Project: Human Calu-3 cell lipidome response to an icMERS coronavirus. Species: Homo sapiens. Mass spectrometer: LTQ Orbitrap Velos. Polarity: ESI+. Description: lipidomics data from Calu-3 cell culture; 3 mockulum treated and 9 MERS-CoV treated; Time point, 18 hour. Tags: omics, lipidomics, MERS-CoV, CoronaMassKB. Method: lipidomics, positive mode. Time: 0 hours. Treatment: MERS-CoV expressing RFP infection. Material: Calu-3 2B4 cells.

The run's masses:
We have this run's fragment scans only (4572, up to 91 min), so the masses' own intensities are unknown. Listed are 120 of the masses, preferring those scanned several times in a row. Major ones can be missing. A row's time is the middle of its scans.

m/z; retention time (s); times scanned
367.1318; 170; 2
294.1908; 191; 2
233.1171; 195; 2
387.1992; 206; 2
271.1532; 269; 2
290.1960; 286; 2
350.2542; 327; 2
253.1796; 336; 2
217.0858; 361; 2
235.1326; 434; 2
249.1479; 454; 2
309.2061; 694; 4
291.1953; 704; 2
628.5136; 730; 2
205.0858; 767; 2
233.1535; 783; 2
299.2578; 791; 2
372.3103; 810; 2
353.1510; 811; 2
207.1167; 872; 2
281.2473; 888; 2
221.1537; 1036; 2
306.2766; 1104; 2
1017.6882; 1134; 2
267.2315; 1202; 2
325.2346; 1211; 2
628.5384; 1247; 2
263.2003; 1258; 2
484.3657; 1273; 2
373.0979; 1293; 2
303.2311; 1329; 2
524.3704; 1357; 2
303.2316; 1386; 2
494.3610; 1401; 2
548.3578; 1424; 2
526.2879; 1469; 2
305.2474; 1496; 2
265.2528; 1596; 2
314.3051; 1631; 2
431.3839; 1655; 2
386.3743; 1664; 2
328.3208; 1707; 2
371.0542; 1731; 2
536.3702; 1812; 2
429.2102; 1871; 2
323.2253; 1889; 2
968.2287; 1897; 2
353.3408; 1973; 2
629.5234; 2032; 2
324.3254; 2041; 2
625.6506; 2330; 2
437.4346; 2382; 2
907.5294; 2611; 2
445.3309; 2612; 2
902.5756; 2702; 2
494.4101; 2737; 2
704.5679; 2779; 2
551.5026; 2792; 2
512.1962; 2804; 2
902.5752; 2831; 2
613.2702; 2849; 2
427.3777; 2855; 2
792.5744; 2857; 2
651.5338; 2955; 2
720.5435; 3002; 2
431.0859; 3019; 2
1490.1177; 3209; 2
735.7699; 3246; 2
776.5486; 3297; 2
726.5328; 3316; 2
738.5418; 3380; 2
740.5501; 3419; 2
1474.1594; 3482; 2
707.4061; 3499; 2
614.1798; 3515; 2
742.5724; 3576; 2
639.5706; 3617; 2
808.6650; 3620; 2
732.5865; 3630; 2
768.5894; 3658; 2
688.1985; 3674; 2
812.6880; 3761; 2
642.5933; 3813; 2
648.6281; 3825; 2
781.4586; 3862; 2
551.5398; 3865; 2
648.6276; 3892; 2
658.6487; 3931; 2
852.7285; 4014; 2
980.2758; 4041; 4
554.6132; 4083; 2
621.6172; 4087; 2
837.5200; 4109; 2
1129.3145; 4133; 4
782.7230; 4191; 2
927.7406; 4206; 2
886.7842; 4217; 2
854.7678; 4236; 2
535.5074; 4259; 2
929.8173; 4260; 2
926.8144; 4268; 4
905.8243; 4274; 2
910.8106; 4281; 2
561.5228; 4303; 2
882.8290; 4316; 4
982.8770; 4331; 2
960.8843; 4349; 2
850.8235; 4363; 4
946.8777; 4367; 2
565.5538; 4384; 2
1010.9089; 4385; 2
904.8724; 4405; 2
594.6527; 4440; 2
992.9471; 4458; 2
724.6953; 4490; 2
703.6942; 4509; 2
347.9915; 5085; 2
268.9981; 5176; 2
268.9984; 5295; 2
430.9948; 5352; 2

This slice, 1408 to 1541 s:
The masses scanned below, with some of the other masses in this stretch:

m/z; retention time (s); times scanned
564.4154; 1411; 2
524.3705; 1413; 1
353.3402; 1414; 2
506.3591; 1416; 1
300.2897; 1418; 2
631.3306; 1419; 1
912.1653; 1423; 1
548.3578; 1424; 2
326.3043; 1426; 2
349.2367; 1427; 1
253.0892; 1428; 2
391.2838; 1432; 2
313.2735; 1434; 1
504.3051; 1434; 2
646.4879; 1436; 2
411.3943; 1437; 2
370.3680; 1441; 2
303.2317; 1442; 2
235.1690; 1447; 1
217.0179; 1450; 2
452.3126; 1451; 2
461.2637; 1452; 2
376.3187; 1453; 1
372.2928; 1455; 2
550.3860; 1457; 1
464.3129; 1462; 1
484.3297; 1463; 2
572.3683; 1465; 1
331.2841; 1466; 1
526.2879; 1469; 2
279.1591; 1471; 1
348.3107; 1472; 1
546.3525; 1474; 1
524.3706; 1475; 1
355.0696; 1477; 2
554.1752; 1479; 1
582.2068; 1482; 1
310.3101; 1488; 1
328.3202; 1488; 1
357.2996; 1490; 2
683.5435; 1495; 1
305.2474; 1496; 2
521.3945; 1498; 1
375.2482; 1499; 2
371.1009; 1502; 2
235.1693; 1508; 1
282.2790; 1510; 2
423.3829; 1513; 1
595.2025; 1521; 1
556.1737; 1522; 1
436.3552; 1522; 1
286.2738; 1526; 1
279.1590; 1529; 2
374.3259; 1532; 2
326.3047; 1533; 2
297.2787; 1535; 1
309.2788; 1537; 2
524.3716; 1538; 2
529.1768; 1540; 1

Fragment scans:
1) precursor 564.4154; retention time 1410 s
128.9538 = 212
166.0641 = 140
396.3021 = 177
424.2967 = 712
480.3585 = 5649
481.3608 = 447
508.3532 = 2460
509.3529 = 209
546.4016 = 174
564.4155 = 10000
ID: Tentative composition C35H54N3O3+. (p = 0.52).
Peaks: m/z 564.4155 C35H54N3O3+ (precursor) | m/z 508.3532 C31H46N3O3+ | m/z 480.3585 C30H46N3O2+

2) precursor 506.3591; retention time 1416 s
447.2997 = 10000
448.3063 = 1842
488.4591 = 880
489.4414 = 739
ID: Ion formula C26H53NO6P+; adduct and structure open. A better scan would help confirm this.

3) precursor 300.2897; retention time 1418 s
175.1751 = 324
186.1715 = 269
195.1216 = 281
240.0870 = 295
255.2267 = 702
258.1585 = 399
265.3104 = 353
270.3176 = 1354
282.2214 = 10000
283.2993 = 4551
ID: Tentative composition C18H38NO2+. Much of the strong signal is not assigned to this ion.

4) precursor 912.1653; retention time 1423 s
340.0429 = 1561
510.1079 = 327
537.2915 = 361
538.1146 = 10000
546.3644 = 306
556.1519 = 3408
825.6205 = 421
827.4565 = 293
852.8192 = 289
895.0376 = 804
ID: [M+H]+ of C27H44N7O20P3S; a weak lead is 3-Hydroxy-3-methylglutaryl-CoA, CC(O)(CC(=O)O)CC(=O)SCCNC(=O)CCNC(=O)C(O)C(C)(C)COP(=O)(O)OP(=O)(O)OCC1OC(n2cnc3c(N)ncnc32)C(O)C1OP(=O)(O)O or something close to it. (p = 0.57).
Structure candidates for C27H44N7O20P3S [M+H]+, most likely first: 3-Hydroxy-3-methylglutaryl-CoA, CC(O)(CC(=O)O)CC(=O)SCCNC(=O)CCNC(=O)C(O)C(C)(C)COP(=O)(O)OP(=O)(O)OCC1OC(n2cnc3c(N)ncnc32)C(O)C1OP(=O)(O)O (0.33) | 3-Hydroxyadipyl-CoA, CC(C)(COP(=O)(O)OP(=O)(O)OCC1OC(n2cnc3c(N)ncnc32)C(O)C1OP(=O)(O)O)C(O)C(=O)NCCC(=O)NCCSC(=O)CC(O)CCC(=O)O (0.05) | none of these (0.62)

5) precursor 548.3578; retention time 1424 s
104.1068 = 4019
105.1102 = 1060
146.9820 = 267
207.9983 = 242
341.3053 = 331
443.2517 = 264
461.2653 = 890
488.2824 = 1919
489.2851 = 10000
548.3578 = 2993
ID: Tentative composition C26H54NNaO7P+. The selected precursor is its M+2 isotope peak.

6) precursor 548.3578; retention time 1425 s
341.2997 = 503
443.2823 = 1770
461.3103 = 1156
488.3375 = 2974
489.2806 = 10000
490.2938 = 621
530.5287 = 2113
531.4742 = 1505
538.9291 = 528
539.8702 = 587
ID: Tentative composition C26H54NNaO7P+. The selected precursor is its M+2 isotope peak. (p = 0.61)

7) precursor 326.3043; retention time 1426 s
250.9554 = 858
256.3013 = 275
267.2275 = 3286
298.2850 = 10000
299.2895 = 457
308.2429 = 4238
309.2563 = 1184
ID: Ion formula C20H40NO2+; adduct and structure open. A better scan would help confirm this.

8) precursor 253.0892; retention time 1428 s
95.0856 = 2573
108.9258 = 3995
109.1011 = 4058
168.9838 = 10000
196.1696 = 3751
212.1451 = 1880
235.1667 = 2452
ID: Fragments with one fitting formula: 109.1011 C8H13+, 95.0856 C7H11+.

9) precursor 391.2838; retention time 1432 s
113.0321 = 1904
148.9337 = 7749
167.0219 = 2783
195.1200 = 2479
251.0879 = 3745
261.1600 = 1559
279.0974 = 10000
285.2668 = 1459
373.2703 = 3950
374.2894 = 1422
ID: Tentative composition C24H39O4+. Much of the strong signal is not assigned to this ion.

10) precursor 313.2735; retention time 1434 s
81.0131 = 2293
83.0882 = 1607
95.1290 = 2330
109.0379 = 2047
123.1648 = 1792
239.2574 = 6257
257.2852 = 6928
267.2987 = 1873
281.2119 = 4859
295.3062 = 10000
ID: Ion formula C19H37O3+; adduct and structure open. A better scan would help confirm this.

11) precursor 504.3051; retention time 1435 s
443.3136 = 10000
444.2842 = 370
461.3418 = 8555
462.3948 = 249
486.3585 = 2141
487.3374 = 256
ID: Ion formula C23H48NNaO7P+; adduct and structure open. A better scan would help confirm this. Much of the strong signal is not assigned to this ion.

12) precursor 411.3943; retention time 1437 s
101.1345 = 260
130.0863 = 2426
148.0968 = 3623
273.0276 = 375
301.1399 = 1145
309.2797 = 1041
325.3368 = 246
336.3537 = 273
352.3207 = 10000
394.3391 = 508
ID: Tentative composition C25H51N2O2+. This ion alone may not settle the call. (p = 0.61).
Peaks: m/z 352.3207 C22H42NO2+ | m/z 309.2797 C20H37O2+ | m/z 130.0863 C6H12NO2+

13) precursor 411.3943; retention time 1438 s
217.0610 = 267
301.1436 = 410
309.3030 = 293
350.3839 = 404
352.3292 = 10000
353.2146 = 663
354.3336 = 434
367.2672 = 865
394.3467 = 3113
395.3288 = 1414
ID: Tentative composition C25H51N2O2+. This ion alone may not settle the call. Much of the strong signal is not assigned to this ion.

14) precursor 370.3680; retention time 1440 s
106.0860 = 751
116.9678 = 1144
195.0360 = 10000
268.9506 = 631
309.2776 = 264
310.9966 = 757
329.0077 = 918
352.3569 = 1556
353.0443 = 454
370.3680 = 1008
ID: Ion formula C23H48NO2+; adduct and structure open. A better scan would help confirm this. Much of the strong signal is not assigned to this ion.

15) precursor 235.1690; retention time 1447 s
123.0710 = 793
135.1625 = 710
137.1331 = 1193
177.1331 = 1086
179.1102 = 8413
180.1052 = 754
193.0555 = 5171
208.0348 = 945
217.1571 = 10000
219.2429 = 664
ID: Tentative composition C15H23O2+.

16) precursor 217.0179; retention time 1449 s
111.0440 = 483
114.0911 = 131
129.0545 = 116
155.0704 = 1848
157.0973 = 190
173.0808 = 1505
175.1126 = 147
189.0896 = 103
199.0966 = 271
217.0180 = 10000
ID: Fragments with one fitting formula: 129.0545 C6H9O3+, 111.0440 C6H7O2+.

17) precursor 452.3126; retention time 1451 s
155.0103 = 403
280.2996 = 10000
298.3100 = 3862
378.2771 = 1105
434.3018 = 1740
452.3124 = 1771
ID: Tentatively the lipid LPE O-17:1 (C22H46NO6P, [M+H]+). (p = 0.64).
Peaks: m/z 452.3124 C22H47NO6P+ (precursor) | m/z 434.3018 C22H45NO5P+ | m/z 378.2771 C19H41NO4P+ | m/z 298.3100 C19H40NO+ | m/z 280.2996 C19H38N+ | m/z 155.0103 C3H8O5P+

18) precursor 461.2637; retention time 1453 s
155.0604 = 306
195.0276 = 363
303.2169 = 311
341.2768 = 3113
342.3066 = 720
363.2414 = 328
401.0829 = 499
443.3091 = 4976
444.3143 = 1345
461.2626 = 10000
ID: Ion formula C21H43NaO7P+; adduct and structure open. A better scan would help confirm this.

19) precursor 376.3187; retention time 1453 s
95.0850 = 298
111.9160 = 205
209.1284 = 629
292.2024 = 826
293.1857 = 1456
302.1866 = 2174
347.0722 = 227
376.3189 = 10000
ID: Tentative composition C22H43NNaO2+. This ion alone may not settle the call.

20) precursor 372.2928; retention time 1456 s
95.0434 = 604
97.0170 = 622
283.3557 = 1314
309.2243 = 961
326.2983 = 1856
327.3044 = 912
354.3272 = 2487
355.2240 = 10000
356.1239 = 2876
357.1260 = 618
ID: Ion formula C21H42NO2S+; adduct and structure open. A better scan would help confirm this.

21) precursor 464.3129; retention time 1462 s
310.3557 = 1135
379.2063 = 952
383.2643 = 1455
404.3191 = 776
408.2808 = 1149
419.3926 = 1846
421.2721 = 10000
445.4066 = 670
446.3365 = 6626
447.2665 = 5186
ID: Ion formula C23H47NO6P+; adduct and structure open. A better scan would help confirm this.

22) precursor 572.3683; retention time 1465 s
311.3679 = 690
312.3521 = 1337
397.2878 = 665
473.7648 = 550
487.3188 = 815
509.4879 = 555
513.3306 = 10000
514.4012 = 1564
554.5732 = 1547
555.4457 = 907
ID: Tentatively the lipid LPC 20:1 (C28H56NO7P, [M+Na]+). This ion alone may not settle the call. (p = 0.52).
Peaks: m/z 513.3306 C26H51NaO6P+ | m/z 487.3188 C26H48O6P+ | m/z 397.2878 C23H42O3P+ | m/z 311.3679 C22H47+

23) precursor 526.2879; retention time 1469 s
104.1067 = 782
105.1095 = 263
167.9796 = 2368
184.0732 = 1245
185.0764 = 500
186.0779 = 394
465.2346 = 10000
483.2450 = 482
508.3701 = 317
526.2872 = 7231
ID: Formula candidates: C27H41N3NaO6+ 0.09. Fragments with one fitting formula: 104.1067 C5H14NO+.

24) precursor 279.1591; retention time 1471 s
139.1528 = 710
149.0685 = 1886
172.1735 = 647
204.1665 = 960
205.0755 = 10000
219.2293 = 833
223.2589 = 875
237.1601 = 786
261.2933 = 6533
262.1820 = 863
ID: Ion formula C16H23O4+; adduct and structure open. A better scan would help confirm this. Much of the strong signal is not assigned to this ion.

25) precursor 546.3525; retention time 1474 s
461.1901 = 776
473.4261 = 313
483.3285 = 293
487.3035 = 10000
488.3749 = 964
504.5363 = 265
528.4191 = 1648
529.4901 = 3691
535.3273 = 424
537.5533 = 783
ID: Probably LPC 18:0, C26H54NO7P, as [M+Na]+. This ion alone may not settle the call. (p = 0.84)

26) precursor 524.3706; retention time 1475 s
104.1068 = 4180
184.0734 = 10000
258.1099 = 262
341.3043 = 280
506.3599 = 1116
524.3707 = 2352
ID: Elutes with scan 25, and together they fit one molecule, C26H54NO7P, as [M+Na]+ there and [M+H]+ here. [M+H]+ of LPC 18:0, C26H54NO7P (rule-based lipid annotation).
Peaks: m/z 524.3707 C26H55NO7P+ (precursor) | m/z 506.3599 C26H53NO6P+ | m/z 184.0734 C5H15NO4P+ | m/z 104.1068 C5H14NO+

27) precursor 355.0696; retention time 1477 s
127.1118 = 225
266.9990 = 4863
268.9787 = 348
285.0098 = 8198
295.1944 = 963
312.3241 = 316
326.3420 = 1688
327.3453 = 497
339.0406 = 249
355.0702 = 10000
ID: Likely siloxane background ion. (p = 0.95)

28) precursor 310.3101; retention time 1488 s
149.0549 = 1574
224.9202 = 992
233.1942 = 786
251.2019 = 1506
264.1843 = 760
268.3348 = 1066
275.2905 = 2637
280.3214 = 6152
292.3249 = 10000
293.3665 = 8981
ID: Tentative composition C20H40NO+. A better scan would help confirm this.

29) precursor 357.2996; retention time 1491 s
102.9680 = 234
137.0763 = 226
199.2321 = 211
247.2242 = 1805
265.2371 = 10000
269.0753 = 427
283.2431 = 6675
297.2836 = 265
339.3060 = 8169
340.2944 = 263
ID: Ion formula C21H41O4+; adduct and structure open. A better scan would help confirm this.

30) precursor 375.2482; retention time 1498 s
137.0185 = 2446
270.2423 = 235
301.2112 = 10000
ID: Formula candidates: C18H35N2O6+ 0.78. The first would be C18H34N2O6 as [M+H]+. Assuming C18H35N2O6+: fragments: 301.2112 C15H29N2O4+, 137.0185 C2H5N2O5+.

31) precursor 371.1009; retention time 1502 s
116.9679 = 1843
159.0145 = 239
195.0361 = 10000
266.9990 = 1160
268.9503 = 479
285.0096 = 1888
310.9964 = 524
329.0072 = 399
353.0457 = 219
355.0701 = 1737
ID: Likely siloxane background ion. A better scan would help confirm this. (p = 0.93)

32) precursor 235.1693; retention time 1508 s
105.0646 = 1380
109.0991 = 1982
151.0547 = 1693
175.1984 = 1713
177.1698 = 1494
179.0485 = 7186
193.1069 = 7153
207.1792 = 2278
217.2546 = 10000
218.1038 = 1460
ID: Not annotated.

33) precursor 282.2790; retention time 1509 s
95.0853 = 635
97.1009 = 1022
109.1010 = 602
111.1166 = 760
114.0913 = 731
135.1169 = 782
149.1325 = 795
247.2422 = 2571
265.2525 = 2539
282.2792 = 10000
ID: Tentatively the lipid FA 18:1 amide (C18H35NO, [M+H]+). (p = 0.61).
Peaks: m/z 282.2792 C18H36NO+ (precursor) | m/z 265.2525 C18H33O+ | m/z 247.2422 C18H31+ | m/z 149.1325 C11H17+ | m/z 135.1169 C10H15+ | m/z 114.0913 C6H12NO+ | m/z 111.1166 C8H15+ | m/z 109.1010 C8H13+ | m/z 97.1009 C7H13+ | m/z 95.0853 C7H11+

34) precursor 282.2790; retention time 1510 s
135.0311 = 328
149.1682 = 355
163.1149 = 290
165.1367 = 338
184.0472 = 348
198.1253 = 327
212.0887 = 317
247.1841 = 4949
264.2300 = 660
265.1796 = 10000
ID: Ion formula C18H36NO+; adduct and structure open. A better scan would help confirm this. Much of the strong signal is not assigned to this ion.

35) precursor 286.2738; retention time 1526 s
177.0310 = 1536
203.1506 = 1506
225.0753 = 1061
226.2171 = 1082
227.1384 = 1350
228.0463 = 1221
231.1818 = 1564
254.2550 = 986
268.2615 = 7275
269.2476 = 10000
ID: Ion formula C17H36NO2+; adduct and structure open.

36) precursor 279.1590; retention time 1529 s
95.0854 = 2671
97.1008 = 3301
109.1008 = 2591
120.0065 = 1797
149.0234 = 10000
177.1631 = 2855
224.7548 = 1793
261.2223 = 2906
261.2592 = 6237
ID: Likely formula C16H22O4 ([M+H]+, ion C16H23O4+). (p = 0.70). Class: Benzene and substituted derivatives.
Structure candidates for C16H22O4 [M+H]+, most likely first: Octyl hydrogen phthalate, CCCCCCCCOC(=O)c1ccccc1C(=O)O (0.18) | Diisobutyl phthalate, CC(C)COC(=O)c1ccccc1C(=O)OCC(C)C (0.03) | none of these (0.79)
Peaks: m/z 177.1631 C13H21+ | m/z 149.0234 C8H5O3+ | m/z 109.1008 C8H13+ | m/z 97.1008 C7H13+ | m/z 95.0854 C7H11+

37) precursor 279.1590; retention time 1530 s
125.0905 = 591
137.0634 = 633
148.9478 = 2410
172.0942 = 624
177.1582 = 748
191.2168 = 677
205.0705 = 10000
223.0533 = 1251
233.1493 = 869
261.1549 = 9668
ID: Ion formula C16H23O4+; adduct and structure open. A better scan would help confirm this. Much of the strong signal is not assigned to this ion.

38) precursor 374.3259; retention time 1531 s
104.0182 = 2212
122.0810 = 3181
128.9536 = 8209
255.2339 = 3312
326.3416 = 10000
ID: Tentative composition C21H44NO4+.

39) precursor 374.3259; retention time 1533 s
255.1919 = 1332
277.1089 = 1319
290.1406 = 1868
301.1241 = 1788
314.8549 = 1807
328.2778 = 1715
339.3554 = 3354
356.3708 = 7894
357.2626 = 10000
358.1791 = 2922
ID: Tentative composition C21H44NO4+.

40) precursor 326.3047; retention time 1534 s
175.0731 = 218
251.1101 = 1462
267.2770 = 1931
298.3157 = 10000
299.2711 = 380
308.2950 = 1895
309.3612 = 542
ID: Ion formula C20H40NO2+; adduct and structure open. A better scan would help confirm this. Much of the strong signal is not assigned to this ion.

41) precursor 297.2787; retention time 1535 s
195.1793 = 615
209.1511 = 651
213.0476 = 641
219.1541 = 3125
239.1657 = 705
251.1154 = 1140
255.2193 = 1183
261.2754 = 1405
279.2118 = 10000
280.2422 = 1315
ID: Tentative composition C19H37O2+. A better scan would help confirm this. Much of the strong signal is not assigned to this ion.

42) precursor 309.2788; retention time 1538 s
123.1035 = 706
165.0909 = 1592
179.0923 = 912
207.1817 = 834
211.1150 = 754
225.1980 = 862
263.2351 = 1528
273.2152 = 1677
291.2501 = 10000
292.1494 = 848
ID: Ion formula C20H37O2+; adduct and structure open. A better scan would help confirm this. Much of the strong signal is not assigned to this ion.

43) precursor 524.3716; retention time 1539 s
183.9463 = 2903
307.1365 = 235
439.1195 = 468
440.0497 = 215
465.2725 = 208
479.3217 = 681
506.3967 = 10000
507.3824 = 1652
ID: Ion formula C26H55NO7P+; adduct and structure open. A better scan would help confirm this. Much of the strong signal is not assigned to this ion.

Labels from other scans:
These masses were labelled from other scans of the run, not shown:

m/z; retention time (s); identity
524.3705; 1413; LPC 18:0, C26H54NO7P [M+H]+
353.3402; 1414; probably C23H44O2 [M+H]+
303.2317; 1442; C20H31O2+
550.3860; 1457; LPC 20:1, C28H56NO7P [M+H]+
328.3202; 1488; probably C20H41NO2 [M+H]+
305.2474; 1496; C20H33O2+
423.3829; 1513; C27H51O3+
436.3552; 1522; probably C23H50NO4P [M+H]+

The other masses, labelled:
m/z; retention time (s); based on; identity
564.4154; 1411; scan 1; tentatively C35H54N3O3+
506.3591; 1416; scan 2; probably C26H53NO6P+
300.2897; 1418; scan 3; tentatively C18H38NO2+ (the spectrum may be mixed)
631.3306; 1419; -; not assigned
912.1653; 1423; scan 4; tentatively 3-Hydroxy-3-methylglutaryl-CoA or an isomer, C27H44N7O20P3S [M+H]+
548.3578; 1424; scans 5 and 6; perhaps an isotope peak of C26H54NNaO7P+
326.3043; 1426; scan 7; probably C20H40NO2+
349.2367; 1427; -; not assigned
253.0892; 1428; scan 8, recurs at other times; not assigned (perhaps background, or a peak's tail)
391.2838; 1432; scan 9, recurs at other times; tentatively C24H39O4+ (the spectrum may be mixed) (perhaps background, or a peak's tail)
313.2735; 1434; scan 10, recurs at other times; probably C19H37O3+ (perhaps background, or a peak's tail)
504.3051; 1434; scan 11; probably C23H48NNaO7P+ (the spectrum may be mixed)
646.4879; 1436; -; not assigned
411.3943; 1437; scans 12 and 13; tentatively C25H51N2O2+
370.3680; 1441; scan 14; probably C23H48NO2+ (the spectrum may be mixed)
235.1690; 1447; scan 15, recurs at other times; tentatively C15H23O2+ (perhaps background, or a peak's tail)
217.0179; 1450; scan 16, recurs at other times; not assigned (perhaps background, or a peak's tail)
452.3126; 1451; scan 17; tentatively LPE O-17:1, C22H46NO6P [M+H]+
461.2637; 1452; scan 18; probably C21H43NaO7P+
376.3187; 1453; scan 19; tentatively C22H43NNaO2+
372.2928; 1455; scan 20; probably C21H42NO2S+
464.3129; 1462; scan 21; probably C23H47NO6P+
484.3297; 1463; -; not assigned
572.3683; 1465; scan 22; tentatively LPC 20:1, C28H56NO7P [M+Na]+
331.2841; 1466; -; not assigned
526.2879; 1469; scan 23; not assigned
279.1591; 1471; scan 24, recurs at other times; probably C16H23O4+ (the spectrum may be mixed) (perhaps background, or a peak's tail)
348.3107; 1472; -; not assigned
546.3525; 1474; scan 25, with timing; probably [M+Na]+ of the molecule that gives 524.3706 (LPC 18:0)
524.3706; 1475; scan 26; LPC 18:0, C26H54NO7P [M+H]+
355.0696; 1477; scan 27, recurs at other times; probably a siloxane background ion (perhaps background, or a peak's tail)
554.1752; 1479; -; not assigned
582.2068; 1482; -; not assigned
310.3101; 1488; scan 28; tentatively C20H40NO+
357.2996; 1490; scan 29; probably C21H41O4+
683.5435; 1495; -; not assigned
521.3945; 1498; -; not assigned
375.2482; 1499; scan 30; not assigned
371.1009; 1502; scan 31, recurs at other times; probably a siloxane background ion (perhaps background, or a peak's tail)
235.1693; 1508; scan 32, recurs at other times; not assigned (perhaps background, or a peak's tail)
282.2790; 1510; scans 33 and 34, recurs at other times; tentatively FA 18:1 amide, C18H35NO [M+H]+, usually a lab contaminant (perhaps background, or a peak's tail)
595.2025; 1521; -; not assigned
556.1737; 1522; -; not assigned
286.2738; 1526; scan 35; probably C17H36NO2+
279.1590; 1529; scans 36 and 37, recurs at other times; probably C16H22O4 [M+H]+ (perhaps background, or a peak's tail)
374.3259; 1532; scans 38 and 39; tentatively C21H44NO4+
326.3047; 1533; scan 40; probably C20H40NO2+ (the spectrum may be mixed)
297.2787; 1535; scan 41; tentatively C19H37O2+ (the spectrum may be mixed)
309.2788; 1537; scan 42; probably C20H37O2+ (the spectrum may be mixed)
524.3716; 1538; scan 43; probably C26H55NO7P+ (the spectrum may be mixed)
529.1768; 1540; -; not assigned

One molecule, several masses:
- At 1475 s, 2 masses probably come from one molecule, LPC 18:0 (C26H54NO7P): 524.3706 [M+H]+ and 546.3525 [M+Na]+.